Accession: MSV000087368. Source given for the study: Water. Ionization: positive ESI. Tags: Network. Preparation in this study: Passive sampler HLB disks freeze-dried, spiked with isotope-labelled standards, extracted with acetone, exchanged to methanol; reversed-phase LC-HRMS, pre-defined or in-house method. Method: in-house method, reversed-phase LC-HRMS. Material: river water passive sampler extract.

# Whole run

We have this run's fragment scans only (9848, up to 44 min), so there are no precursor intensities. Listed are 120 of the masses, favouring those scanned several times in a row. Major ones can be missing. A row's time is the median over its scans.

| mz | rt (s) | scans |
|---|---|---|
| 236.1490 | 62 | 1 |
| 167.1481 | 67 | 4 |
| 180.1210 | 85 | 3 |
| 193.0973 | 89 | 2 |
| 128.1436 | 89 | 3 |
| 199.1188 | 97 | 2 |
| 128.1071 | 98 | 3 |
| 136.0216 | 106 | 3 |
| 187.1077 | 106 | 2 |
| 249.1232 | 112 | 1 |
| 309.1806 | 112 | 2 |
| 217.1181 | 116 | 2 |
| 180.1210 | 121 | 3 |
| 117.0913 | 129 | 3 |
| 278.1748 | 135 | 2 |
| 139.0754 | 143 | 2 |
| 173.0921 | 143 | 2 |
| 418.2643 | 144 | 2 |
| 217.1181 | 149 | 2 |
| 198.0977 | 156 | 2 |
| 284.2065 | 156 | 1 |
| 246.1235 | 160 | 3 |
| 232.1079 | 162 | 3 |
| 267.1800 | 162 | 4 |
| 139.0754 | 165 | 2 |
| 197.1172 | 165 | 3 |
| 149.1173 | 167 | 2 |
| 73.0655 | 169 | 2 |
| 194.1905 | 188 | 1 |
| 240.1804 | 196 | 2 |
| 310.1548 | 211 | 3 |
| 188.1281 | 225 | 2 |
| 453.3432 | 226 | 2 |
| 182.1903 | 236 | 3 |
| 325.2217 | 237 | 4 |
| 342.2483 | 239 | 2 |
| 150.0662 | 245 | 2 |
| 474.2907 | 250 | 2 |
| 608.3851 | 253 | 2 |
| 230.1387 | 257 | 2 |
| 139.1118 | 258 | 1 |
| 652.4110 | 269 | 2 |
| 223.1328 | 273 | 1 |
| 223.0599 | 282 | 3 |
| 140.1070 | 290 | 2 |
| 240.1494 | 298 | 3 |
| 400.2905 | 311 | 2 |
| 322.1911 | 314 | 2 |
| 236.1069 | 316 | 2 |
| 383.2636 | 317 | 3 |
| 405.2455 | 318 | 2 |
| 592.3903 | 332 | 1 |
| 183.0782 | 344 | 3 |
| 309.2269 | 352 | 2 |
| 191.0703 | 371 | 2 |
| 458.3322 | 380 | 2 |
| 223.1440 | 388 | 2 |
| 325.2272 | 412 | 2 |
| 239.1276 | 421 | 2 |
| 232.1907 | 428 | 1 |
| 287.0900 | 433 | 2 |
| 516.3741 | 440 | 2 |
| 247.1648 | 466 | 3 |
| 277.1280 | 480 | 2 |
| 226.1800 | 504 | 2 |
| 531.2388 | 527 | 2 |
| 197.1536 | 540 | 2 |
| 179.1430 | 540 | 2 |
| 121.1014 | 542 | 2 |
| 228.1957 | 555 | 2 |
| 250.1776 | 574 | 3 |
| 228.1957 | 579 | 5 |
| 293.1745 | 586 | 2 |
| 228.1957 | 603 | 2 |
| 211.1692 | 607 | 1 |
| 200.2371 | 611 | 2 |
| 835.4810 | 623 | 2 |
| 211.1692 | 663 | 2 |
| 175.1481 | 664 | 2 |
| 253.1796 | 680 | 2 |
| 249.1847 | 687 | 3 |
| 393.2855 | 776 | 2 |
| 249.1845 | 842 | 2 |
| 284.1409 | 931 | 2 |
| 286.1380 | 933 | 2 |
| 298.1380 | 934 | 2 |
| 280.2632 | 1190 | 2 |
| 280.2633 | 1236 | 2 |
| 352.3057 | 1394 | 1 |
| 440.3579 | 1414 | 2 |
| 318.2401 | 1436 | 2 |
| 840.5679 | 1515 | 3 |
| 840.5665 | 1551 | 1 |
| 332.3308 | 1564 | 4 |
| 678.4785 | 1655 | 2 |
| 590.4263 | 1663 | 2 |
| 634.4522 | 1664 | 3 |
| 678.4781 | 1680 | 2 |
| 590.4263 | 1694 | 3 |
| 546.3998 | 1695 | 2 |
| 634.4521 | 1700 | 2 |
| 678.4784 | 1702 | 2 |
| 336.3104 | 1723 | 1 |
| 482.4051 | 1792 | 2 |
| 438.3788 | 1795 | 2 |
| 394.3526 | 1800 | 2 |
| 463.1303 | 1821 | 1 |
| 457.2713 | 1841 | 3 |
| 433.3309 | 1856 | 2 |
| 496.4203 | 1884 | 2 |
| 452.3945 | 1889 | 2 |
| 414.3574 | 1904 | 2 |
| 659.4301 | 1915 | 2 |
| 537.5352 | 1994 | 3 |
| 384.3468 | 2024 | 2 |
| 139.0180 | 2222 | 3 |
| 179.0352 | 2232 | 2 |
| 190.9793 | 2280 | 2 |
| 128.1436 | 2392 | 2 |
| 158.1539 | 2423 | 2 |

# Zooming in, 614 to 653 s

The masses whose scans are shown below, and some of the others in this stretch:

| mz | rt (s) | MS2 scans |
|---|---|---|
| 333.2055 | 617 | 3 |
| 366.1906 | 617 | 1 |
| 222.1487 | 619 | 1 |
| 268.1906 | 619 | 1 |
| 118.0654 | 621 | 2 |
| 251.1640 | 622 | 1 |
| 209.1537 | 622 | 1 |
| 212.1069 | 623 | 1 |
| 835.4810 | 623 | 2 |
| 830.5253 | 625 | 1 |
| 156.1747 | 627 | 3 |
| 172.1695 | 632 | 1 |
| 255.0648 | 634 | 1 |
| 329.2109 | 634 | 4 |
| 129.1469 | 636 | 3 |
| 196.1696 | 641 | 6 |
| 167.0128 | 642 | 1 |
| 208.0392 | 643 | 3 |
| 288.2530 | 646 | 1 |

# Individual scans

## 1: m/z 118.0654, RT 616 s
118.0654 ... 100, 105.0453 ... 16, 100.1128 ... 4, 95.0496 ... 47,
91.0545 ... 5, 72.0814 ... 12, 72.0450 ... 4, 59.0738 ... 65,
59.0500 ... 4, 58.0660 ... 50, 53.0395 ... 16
Best ion formula, uncertain: C8H8N+. The call may need more than this one scan.

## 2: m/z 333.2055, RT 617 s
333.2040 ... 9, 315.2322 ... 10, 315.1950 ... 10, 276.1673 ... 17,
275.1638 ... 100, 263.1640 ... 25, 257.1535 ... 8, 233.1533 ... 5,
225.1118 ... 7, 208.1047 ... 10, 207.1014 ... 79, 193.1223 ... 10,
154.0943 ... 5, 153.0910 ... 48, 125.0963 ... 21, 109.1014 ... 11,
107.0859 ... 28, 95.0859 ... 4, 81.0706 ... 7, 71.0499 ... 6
[M+H]+ of C20H28O4; a weak lead is Cannabichromanon, CCCCCc1cc(O)c2c(c1)OC(C)(C)C(CCC(C)=O)C2=O or something close to it.
Assigned peaks: 333.2040 precursor; 315.1950 C20H27O3+ loss of H2O; 275.1638 C17H23O3+ loss of C3H6O; 263.1640 C16H23O3+ loss of C4H6O; 257.1535 C17H21O2+ loss of C3H8O2; 233.1533 C15H21O2+; 225.1118 C12H17O4+; 207.1014 C12H15O3+; 193.1223 C12H17O2+; 153.0910 C9H13O2+; 125.0963 C8H13O+; 109.1014 C8H13+; 107.0859 C8H11+; 95.0859 C7H11+; 81.0706 C6H9+; 71.0499 C4H7O+
Structure candidates for C20H28O4 [M+H]+, most likely first: 47% Cannabichromanon, CCCCCc1cc(O)c2c(c1)OC(C)(C)C(CCC(C)=O)C2=O; 53% other

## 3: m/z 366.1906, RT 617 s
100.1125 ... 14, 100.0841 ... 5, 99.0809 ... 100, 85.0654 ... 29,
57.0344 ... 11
Best ion formula, uncertain: C19H28NO6+.
Assigned peaks: 99.0809 C6H11O+; 85.0654 C5H9O+; 57.0344 C3H5O+

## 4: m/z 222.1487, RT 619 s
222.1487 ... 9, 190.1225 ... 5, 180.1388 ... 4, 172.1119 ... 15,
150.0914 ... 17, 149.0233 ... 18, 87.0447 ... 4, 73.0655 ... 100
Ion formula C13H20NO2+; adduct and structure open.
Assigned peaks: 222.1487 precursor; 190.1225 C12H16NO+ loss of CH4O; 180.1388 C11H18NO+ loss of C2H2O; 172.1119 C12H14N+; 150.0914 C9H12NO+ loss of C4H8O; 87.0447 C4H7O2+; 73.0655 C4H9O+

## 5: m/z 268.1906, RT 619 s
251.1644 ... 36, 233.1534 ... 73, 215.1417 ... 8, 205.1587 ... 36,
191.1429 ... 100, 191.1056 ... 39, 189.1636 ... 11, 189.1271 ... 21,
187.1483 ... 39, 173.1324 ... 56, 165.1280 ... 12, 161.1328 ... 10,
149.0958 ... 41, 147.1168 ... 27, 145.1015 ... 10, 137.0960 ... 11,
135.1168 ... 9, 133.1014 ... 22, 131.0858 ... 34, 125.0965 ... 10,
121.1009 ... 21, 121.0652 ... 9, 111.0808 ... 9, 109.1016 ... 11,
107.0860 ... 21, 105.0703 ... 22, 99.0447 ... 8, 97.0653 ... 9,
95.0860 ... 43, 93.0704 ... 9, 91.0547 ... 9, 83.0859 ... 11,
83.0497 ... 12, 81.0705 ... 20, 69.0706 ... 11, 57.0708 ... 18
C15H26NO3+; most likely C15H22O3 as [M+NH4]+. No structure assigned.
Assigned peaks: 251.1644 C15H23O3+ loss of NH3; 233.1534 C15H21O2+ loss of H2O + NH3; 205.1587 C14H21O+ loss of CH5NO2; 191.1429 C13H19O+ loss of C2H7NO2; 189.1636 C14H21+ loss of CH5NO3; 189.1271 C13H17O+; 187.1483 C14H19+; 173.1324 C13H17+; 165.1280 C11H17O+; 161.1328 C12H17+; 149.0958 C10H13O+; 147.1168 C11H15+; 145.1015 C11H13+; 137.0960 C9H13O+; 135.1168 C10H15+; 133.1014 C10H13+; 131.0858 C10H11+; 125.0965 C8H13O+; 121.1009 C9H13+; 121.0652 C8H9O+; 111.0808 C7H11O+; 109.1016 C8H13+; 107.0860 C8H11+; 105.0703 C8H9+; 99.0447 C5H7O2+; 97.0653 C6H9O+; 95.0860 C7H11+; 93.0704 C7H9+; 91.0547 C7H7+; 83.0859 C6H11+; 83.0497 C5H7O+; 81.0705 C6H9+; 69.0706 C5H9+; 57.0708 C4H9+

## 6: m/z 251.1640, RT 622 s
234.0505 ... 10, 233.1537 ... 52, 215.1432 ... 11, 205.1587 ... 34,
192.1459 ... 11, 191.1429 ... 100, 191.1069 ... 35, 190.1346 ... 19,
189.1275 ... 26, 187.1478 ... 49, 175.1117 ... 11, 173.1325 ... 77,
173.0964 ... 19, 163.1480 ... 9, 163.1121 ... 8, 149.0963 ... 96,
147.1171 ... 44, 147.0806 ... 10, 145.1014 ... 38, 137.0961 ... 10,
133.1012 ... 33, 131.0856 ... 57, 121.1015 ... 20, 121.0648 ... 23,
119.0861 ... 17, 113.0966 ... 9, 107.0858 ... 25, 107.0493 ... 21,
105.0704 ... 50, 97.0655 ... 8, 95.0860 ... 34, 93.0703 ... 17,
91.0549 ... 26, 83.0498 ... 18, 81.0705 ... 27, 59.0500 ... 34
Appears at about the same time as scan 5, and together they fit one molecule, C15H22O3, as [M+NH4]+ there and [M+H]+ here. That would make the ion C15H23O3+.
Assigned peaks: 233.1537 C15H21O2+ loss of H2O; 215.1432 C15H19O+ loss of 2 H2O; 205.1587 C14H21O+ loss of CH2O2; 191.1429 C13H19O+ loss of C2H4O2; 191.1069 C12H15O2+ loss of C3H8O; 189.1275 C13H17O+ loss of C2H6O2; 175.1117 C12H15O+ loss of C3H8O2; 173.1325 C13H17+ loss of C2H6O3; 173.0964 C12H13O+; 163.1121 C11H15O+ loss of C4H8O2; 149.0963 C10H13O+; 147.1171 C11H15+; 147.0806 C10H11O+; 145.1014 C11H13+; 137.0961 C9H13O+; 133.1012 C10H13+; 131.0856 C10H11+; 121.1015 C9H13+; 121.0648 C8H9O+; 119.0861 C9H11+; 107.0858 C8H11+; 107.0493 C7H7O+; 105.0704 C8H9+; 97.0655 C6H9O+; 95.0860 C7H11+; 93.0703 C7H9+; 91.0549 C7H7+; 83.0498 C5H7O+; 81.0705 C6H9+; 59.0500 C3H7O+

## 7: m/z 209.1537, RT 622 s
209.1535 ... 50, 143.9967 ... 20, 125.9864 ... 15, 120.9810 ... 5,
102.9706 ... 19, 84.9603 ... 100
Ion formula C13H21O2+; adduct and structure open. This scan alone may not settle the call. Much of the strong signal is not assigned to this ion.

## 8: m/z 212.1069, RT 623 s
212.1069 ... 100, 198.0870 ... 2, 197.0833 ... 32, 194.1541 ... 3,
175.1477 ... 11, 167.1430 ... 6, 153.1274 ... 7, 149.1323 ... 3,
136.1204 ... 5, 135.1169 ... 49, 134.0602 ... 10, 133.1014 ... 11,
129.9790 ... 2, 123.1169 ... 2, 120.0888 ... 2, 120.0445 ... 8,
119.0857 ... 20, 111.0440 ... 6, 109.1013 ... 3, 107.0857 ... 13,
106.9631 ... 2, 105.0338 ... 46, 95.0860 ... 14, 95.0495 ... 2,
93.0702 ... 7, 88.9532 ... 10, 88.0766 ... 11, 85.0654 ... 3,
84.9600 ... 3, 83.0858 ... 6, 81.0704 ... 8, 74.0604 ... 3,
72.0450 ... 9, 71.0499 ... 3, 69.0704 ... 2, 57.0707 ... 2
C14H14NO+; most likely C14H13NO as [M+H]+. No structure assigned.
Assigned peaks: 212.1069 precursor; 197.0833 C13H11NO+•; 134.0602 C8H8NO+ loss of C6H6; 120.0445 C7H6NO+ loss of C7H8; 119.0857 C9H11+ loss of C5H3NO; 107.0857 C8H11+; 105.0338 C7H5O+; 95.0495 C6H7O+; 93.0702 C7H9+; 85.0654 C5H9O+; 81.0704 C6H9+; 74.0604 C3H8NO+; 72.0450 C3H6NO+; 71.0499 C4H7O+; 69.0704 C5H9+; 57.0707 C4H9+

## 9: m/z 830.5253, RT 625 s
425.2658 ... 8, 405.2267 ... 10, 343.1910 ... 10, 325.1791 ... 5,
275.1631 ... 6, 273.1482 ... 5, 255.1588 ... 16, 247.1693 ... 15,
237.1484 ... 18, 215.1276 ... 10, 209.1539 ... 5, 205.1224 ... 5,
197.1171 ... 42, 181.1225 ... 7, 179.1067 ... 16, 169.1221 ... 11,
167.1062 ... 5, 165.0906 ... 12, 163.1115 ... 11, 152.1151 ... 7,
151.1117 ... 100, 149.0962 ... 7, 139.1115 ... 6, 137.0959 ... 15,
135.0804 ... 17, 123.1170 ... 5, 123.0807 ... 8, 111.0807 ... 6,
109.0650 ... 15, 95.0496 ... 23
C43H76NO14+; most likely C43H72O14 as [M+NH4]+. No structure assigned.
Assigned peaks: 405.2267 C23H33O6+; 343.1910 C21H27O4+; 325.1791 C21H25O3+; 273.1482 C17H21O3+; 255.1588 C14H23O4+; 247.1693 C16H23O2+; 237.1484 C14H21O3+; 215.1276 C11H19O4+; 209.1539 C13H21O2+; 205.1224 C13H17O2+; 197.1171 C11H17O3+; 181.1225 C11H17O2+; 179.1067 C11H15O2+; 169.1221 C10H17O2+; 167.1062 C10H15O2+; 165.0906 C10H13O2+; 163.1115 C11H15O+; 151.1117 C10H15O+; 149.0962 C10H13O+; 139.1115 C9H15O+; 137.0959 C9H13O+; 135.0804 C9H11O+; 123.1170 C9H15+; 123.0807 C8H11O+; 111.0807 C7H11O+; 109.0650 C7H9O+; 95.0496 C6H7O+

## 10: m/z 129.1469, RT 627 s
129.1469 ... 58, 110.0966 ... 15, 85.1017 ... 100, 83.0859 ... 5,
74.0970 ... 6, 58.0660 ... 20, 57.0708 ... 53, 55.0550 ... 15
No confident match or formula.

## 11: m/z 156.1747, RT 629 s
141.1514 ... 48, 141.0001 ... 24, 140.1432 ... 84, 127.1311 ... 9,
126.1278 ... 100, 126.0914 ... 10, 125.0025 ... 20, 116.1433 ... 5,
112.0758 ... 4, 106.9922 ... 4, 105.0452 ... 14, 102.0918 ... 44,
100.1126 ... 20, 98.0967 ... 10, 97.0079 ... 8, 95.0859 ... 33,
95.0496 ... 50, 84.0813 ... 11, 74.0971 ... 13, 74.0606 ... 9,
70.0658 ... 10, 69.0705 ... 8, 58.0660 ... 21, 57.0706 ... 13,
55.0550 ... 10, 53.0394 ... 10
Ion formula C10H22N+; adduct and structure open.
Assigned peaks: 140.1432 C9H18N+ loss of CH4; 126.1278 C8H16N+ loss of C2H6; 116.1433 C7H18N+ loss of C3H4; 100.1126 C6H14N+ loss of C4H8; 98.0967 C6H12N+ loss of C4H10; 84.0813 C5H10N+ loss of C5H12; 74.0971 C4H12N+ loss of C6H10; 70.0658 C4H8N+ loss of C6H14; 69.0705 C5H9+ loss of C5H13N; 58.0660 C3H8N+ loss of C7H14; 57.0706 C4H9+ loss of C6H13N; 55.0550 C4H7+; 53.0394 C4H5+

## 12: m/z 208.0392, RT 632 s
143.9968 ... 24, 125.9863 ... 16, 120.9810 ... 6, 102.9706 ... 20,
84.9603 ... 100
Likely calcium adduct ion: CaC7H10N3O2+.

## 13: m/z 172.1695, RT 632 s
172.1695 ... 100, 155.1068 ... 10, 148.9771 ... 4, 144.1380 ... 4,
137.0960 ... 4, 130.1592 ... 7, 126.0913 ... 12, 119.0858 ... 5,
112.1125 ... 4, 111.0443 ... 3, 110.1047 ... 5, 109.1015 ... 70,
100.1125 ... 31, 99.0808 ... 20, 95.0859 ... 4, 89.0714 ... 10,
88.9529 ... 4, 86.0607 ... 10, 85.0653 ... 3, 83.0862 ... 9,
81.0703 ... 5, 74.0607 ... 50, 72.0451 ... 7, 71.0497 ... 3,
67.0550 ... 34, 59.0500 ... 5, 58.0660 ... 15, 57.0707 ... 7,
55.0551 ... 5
C10H22NO+; most likely C10H21NO as [M+H]+. No structure assigned.
Assigned peaks: 172.1695 precursor; 144.1380 C8H18NO+ loss of C2H4; 130.1592 C8H20N+ loss of C2H2O; 112.1125 C7H14N+ loss of C3H8O; 109.1015 C8H13+; 100.1125 C6H14N+ loss of C4H8O; 99.0808 C6H11O+ loss of C4H11N; 95.0859 C7H11+; 86.0607 C4H8NO+ loss of C6H14; 85.0653 C5H9O+ loss of C5H13N; 83.0862 C6H11+ loss of C4H11NO; 81.0703 C6H9+; 74.0607 C3H8NO+ loss of C7H14; 72.0451 C3H6NO+; 71.0497 C4H7O+; 67.0550 C5H7+; 59.0500 C3H7O+; 58.0660 C3H8N+; 57.0707 C4H9+; 55.0551 C4H7+

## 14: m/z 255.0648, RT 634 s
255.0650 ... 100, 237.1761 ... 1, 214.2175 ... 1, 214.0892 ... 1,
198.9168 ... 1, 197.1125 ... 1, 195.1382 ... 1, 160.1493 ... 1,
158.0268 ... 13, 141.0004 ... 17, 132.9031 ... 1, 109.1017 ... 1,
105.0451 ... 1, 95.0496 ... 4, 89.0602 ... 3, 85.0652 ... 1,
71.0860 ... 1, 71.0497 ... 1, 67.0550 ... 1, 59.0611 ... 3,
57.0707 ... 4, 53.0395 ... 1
Best ion formula, uncertain: C15H11O4+. The call may need more than this one scan.

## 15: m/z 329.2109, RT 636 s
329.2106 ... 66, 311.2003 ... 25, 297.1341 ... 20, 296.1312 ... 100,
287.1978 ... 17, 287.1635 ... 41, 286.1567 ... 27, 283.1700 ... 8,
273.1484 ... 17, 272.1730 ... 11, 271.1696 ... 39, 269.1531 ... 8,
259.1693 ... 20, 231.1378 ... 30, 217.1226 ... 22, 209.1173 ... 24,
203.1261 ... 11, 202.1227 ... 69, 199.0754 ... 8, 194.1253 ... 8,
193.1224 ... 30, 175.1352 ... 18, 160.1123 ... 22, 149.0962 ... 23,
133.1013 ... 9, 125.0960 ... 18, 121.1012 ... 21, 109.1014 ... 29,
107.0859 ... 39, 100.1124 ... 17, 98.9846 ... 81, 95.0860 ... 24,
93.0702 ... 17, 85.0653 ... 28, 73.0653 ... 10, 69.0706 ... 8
Best ion formula, uncertain: C21H29O3+.
Assigned peaks: 329.2106 precursor; 311.2003 C21H27O2+ loss of H2O; 287.1635 C18H23O3+ loss of C3H6; 286.1567 C18H22O3+•; 283.1700 C19H23O2+ loss of C2H6O; 273.1484 C17H21O3+ loss of C4H8; 271.1696 C18H23O2+ loss of C3H6O; 269.1531 C18H21O2+ loss of C3H8O; 259.1693 C17H23O2+ loss of C4H6O; 231.1378 C15H19O2+ loss of C6H10O; 217.1226 C14H17O2+; 209.1173 C12H17O3+; 199.0754 C13H11O2+; 193.1224 C12H17O2+; 149.0962 C10H13O+; 133.1013 C10H13+; 125.0960 C8H13O+; 121.1012 C9H13+; 109.1014 C8H13+; 107.0859 C8H11+; 95.0860 C7H11+; 93.0702 C7H9+; 85.0653 C5H9O+; 73.0653 C4H9O+; 69.0706 C5H9+

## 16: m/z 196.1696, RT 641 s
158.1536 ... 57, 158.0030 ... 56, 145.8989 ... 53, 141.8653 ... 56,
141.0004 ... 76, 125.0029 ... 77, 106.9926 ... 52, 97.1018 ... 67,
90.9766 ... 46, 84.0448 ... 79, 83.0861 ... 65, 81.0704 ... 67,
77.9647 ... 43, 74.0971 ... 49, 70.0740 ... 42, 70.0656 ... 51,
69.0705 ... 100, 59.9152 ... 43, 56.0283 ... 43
Best ion formula, uncertain: C12H22NO+. Much of the strong signal is not assigned to this ion.

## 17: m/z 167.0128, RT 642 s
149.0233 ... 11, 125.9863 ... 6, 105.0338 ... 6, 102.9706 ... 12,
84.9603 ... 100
Likely inorganic or metal-containing ion.

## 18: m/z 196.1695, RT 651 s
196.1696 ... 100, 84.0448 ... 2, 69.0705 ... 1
C12H22NO+; most likely C12H21NO as [M+H]+. No structure assigned. This scan alone may not settle the call.
Assigned peaks: 196.1696 precursor; 84.0448 C4H6NO+; 69.0705 C5H9+

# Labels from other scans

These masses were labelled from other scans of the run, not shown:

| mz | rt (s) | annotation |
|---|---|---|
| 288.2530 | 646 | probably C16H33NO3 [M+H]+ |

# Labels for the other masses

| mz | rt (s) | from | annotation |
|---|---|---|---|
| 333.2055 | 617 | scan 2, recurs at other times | tentatively Cannabichromanon or an isomer, C20H28O4 [M+H]+ (perhaps background, or a peak's tail) |
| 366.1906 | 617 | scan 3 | tentatively C19H28NO6+ |
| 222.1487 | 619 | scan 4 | C13H20NO2+ |
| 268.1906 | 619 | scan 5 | probably C15H22O3 [M+NH4]+ |
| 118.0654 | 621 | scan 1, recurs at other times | tentatively C8H8N+ (perhaps background, or a peak's tail) |
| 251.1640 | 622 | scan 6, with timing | probably [M+H]+ of the molecule that gives 268.1906 (C15H22O3) |
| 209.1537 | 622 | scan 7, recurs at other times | probably C13H21O2+ (the spectrum may be mixed) (perhaps background, or a peak's tail) |
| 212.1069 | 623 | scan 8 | probably C14H13NO [M+H]+ |
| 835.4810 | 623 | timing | probably [M+Na]+ of the molecule that gives 830.5253 (C43H72O14) |
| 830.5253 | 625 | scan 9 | probably C43H72O14 [M+NH4]+ |
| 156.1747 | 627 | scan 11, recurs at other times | C10H22N+ (perhaps background, or a peak's tail) |
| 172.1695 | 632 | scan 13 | probably C10H21NO [M+H]+ |
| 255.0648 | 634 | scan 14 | tentatively C15H11O4+ |
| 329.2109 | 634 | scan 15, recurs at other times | tentatively C21H29O3+ (perhaps background, or a peak's tail) |
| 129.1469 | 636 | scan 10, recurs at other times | unassigned (perhaps background, or a peak's tail) |
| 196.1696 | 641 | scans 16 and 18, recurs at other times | probably C12H21NO [M+H]+ (perhaps background, or a peak's tail) |
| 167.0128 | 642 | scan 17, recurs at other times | probably an inorganic or metal-containing ion (perhaps background, or a peak's tail) |
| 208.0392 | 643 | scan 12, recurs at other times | probably a calcium adduct ion (perhaps background, or a peak's tail) |

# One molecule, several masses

- At 619 s, 2 masses probably come from one molecule, C15H22O3: 268.1906 [M+NH4]+ and 251.1640 [M+H]+.
- At 625 s, 2 masses probably come from one molecule, C43H72O14: 830.5253 [M+NH4]+ and 835.4810 [M+Na]+.